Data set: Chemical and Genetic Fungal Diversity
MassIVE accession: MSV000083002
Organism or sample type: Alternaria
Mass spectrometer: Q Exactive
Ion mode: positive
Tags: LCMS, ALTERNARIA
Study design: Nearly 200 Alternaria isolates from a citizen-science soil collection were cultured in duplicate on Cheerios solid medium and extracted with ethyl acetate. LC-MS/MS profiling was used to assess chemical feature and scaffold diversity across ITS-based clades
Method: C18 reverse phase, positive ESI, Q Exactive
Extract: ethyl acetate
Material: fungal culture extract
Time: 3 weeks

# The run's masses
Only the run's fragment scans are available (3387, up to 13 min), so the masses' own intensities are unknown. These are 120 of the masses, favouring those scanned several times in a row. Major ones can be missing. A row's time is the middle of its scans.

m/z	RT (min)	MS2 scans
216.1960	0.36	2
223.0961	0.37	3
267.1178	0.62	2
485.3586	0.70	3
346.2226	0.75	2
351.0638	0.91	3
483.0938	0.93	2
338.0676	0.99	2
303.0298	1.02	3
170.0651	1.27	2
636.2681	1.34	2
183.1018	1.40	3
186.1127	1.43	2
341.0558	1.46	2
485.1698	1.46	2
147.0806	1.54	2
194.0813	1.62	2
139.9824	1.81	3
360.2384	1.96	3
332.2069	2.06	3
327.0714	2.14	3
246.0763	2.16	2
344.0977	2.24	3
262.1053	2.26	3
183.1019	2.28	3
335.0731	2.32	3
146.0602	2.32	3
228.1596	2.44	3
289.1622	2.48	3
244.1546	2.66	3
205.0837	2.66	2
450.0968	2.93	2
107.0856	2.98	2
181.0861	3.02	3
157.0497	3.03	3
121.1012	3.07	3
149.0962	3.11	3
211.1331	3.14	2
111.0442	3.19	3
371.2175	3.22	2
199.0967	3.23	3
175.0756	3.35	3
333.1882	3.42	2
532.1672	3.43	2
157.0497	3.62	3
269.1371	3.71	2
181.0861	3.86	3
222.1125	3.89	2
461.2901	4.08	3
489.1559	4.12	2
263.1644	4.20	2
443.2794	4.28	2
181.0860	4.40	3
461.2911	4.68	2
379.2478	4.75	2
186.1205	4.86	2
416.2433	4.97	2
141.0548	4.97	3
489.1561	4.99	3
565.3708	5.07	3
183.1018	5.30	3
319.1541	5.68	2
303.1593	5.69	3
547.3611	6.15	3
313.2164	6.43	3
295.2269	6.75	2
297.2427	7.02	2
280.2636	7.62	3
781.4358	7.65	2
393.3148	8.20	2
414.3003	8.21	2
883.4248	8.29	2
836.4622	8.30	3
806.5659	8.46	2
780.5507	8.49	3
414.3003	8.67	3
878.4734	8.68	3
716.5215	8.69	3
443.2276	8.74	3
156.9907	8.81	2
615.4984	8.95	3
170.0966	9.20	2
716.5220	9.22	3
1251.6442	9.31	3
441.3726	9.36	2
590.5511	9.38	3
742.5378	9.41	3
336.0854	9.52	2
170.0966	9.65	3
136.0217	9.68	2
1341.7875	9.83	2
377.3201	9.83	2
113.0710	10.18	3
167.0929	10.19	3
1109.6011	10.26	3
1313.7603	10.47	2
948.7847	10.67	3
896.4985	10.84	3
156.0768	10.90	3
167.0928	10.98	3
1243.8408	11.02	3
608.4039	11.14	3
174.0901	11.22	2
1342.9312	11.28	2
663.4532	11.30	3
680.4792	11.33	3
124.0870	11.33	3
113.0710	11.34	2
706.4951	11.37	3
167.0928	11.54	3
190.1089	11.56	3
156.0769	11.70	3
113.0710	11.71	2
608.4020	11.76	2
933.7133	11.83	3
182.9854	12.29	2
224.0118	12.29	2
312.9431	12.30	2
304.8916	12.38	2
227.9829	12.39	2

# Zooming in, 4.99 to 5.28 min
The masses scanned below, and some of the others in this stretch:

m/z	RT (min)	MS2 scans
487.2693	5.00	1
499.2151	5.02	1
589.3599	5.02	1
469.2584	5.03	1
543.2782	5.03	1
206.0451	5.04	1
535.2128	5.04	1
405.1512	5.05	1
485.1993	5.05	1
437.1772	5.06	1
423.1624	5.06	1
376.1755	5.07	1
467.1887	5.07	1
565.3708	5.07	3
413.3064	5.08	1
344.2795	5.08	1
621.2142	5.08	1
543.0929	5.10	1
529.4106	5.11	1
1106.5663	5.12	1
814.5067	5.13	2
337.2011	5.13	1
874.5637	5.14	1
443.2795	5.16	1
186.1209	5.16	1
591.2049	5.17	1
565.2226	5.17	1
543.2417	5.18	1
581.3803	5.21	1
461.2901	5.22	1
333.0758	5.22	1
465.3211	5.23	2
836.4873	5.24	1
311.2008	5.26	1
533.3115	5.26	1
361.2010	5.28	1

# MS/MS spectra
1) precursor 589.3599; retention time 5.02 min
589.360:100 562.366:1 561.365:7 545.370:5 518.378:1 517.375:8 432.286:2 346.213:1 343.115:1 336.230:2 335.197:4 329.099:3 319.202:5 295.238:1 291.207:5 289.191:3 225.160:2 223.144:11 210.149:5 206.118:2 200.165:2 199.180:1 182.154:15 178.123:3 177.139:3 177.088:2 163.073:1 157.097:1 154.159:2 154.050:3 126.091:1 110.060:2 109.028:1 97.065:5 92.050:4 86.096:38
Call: Neutral losses: CO to 561.365, CO2 to 545.370. Assigned product ions: 561.365 C30H49N4O6+, 517.375 C29H49N4O4+, 319.202 C18H27N2O3+, 223.144 C12H19N2O2+, 182.154 C11H20NO+, 86.096 C5H12N+. C31H49N4O7+; most likely C31H48N4O7 as [M+H]+. No structure assigned.

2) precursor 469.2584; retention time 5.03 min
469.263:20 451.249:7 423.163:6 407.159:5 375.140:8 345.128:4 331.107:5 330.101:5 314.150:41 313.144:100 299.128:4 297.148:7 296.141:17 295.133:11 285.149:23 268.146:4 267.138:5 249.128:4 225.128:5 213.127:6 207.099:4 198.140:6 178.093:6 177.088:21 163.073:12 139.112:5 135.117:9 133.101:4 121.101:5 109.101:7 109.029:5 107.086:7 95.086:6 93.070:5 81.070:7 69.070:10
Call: Fragments: 313.144 C19H21O4+, 295.133 C19H19O3+, 285.149 C18H21O3+, 135.117 C10H15+, 109.101 C8H13+, 69.070 C5H9+. Ion formula probably C28H37O6+.

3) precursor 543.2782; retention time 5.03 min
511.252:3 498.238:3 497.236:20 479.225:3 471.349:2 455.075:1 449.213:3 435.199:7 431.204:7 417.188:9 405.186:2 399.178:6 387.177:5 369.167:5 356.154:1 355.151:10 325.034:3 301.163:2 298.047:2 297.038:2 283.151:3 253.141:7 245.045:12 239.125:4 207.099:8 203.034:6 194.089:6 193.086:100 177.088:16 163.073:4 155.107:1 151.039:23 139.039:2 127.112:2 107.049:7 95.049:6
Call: Neutral losses: C2H6O to 497.236. Small ions: 107.049 C7H7O+, 95.049 C6H7O+. Formula: undetermined. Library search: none.

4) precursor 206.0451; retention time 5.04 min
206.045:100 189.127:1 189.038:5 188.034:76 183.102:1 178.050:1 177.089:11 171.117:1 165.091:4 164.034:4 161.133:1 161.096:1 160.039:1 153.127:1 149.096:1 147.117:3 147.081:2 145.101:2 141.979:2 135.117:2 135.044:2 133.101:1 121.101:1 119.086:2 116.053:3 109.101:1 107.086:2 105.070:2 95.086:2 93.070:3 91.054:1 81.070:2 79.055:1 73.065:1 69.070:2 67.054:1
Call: Neutral losses: H2O to 188.034. Assigned ions: 188.034 C10H6NO3+, 164.034 C8H6NO3+. Ion formula probably C10H8NO4+.

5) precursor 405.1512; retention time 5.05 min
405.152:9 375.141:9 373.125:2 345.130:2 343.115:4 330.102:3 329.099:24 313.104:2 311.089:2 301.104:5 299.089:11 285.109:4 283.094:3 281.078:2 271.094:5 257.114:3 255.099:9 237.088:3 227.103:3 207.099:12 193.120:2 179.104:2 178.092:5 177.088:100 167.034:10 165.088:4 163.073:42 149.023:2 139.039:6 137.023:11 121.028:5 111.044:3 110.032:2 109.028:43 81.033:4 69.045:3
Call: Small ions: 139.039 C7H7O3+, 109.028 C6H5O2+. Formula candidates: C19H26NaO8+, score 0.09. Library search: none.

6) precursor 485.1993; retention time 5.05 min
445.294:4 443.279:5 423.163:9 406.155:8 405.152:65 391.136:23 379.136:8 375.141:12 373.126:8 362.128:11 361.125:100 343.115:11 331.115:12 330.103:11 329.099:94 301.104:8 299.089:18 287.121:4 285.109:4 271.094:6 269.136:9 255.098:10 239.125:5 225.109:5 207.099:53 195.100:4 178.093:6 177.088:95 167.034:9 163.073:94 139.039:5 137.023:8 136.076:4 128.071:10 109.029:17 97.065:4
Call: Small ions: 128.071 C6H10NO2+, 109.029 C6H5O2+. Formula: undetermined. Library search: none.

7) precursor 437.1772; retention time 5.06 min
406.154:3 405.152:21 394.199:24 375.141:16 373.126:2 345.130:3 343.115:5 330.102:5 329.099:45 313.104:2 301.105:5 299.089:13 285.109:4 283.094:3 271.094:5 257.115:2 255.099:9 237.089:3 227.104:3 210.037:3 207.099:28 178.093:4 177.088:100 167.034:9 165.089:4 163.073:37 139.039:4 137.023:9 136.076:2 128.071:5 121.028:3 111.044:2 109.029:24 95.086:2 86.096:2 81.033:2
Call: Neutral losses: CH4O to 405.152. Small ions: 109.029 C6H5O2+. Formula: undetermined. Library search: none.

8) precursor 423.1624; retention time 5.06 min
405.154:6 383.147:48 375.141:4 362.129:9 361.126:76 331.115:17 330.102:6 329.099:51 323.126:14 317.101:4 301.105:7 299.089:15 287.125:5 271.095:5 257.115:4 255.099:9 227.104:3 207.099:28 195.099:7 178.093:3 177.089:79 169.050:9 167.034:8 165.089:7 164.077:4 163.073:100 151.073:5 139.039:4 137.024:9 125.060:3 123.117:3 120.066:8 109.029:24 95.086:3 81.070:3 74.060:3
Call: Small ions: 169.050 C8H9O4+, 120.066 C4H10NO3+, 109.029 C6H5O2+. Formula: undetermined. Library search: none.

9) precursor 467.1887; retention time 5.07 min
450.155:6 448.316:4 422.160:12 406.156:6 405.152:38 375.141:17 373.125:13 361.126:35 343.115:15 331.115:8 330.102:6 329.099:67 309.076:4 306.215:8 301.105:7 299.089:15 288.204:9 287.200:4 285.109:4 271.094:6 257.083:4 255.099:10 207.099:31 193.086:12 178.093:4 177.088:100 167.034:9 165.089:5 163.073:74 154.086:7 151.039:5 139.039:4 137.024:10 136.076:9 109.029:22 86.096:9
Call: Small ions: 154.086 C8H12NO2+, 136.076 C8H10NO+, 109.029 C6H5O2+, 86.096 C5H12N+. Formula: undetermined. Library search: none.

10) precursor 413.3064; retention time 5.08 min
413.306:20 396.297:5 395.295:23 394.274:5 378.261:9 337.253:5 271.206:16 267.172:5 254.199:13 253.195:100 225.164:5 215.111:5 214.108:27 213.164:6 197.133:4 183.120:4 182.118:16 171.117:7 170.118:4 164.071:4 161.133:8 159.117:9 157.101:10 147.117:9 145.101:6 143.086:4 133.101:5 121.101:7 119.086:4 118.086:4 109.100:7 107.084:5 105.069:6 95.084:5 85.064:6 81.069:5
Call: Neutral losses: H2O to 395.295. Fragment formulas: 395.295 C27H39O2+, 253.195 C19H25+. C27H41O3+; most likely C27H40O3 as [M+H]+. No structure assigned.

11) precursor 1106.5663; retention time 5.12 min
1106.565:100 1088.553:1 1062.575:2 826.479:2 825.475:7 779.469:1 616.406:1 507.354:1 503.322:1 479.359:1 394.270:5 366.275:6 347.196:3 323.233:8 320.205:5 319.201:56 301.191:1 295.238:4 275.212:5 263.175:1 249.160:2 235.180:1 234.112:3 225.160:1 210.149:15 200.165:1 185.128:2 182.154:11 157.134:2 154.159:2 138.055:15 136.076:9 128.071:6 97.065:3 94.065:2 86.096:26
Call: Fragment formulas: 319.201 C18H27N2O3+, 86.096 C5H12N+. Ion formula probably C56H80N7O16+.

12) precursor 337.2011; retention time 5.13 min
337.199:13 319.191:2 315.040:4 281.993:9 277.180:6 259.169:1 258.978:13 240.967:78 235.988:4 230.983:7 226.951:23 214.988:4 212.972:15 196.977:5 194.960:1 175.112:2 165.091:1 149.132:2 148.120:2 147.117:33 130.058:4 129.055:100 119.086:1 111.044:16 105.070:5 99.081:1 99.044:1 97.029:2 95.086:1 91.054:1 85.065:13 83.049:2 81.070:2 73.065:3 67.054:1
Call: Ion formula probably C19H29O5+.

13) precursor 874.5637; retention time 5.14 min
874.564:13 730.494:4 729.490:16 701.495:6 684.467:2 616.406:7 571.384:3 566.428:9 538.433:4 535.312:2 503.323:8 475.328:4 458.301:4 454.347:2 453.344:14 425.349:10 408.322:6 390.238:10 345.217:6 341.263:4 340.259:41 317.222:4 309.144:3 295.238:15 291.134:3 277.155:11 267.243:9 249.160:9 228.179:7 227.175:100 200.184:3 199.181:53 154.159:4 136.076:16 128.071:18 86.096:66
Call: Assigned ions: 227.175 C12H23N2O2+, 86.096 C5H12N+. Ion formula probably C45H76N7O10+.

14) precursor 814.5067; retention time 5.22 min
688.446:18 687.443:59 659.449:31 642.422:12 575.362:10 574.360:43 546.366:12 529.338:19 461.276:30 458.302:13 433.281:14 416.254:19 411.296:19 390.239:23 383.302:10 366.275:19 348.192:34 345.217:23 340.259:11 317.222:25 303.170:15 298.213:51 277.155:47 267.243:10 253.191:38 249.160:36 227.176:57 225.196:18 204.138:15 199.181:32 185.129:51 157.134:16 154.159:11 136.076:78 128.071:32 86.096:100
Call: Small ions: 157.134 C8H17N2O+, 154.159 C10H20N+, 136.076 C8H10NO+, 128.071 C6H10NO2+, 86.096 C5H12N+. Possible markers: 136.076 (tyrosine immonium), 86.096 (leucine or isoleucine immonium). Formula: undetermined. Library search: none.

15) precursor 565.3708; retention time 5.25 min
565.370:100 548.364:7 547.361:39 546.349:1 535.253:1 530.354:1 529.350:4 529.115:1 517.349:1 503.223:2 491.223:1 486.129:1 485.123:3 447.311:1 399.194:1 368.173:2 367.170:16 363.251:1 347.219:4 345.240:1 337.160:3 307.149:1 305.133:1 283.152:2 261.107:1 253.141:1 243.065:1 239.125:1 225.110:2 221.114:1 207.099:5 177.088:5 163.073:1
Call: Neutral losses: H2O to 547.361, 2 H2O to 529.350. Fragments: 547.361 C30H52NaO7+, 207.099 C10H16NaO3+. C30H54NaO8+; most likely C30H54O8 as [M+Na]+. No structure assigned.

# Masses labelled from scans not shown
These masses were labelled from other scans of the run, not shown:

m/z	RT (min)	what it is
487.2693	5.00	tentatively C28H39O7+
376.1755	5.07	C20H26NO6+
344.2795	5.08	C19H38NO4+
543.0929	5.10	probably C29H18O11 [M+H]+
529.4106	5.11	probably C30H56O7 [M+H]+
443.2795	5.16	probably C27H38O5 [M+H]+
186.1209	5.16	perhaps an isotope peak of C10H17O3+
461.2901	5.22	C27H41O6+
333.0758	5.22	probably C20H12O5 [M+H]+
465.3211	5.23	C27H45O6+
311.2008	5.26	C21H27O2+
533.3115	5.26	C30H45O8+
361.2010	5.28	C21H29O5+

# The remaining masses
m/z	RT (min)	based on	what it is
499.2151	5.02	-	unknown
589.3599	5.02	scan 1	probably C31H48N4O7 [M+H]+
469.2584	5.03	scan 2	tentatively C28H37O6+
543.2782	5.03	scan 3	unknown
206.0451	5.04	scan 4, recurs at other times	tentatively C10H8NO4+ (perhaps background, or a peak's tail)
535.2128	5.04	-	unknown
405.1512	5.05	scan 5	unknown
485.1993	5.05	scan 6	unknown
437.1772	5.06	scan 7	unknown
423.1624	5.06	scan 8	unknown
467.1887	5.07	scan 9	unknown
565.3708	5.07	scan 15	probably C30H54O8 [M+Na]+
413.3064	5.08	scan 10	probably C27H40O3 [M+H]+
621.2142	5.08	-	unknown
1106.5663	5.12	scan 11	tentatively C56H80N7O16+
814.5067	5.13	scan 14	unknown
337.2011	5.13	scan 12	tentatively C19H29O5+
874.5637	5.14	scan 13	tentatively C45H76N7O10+
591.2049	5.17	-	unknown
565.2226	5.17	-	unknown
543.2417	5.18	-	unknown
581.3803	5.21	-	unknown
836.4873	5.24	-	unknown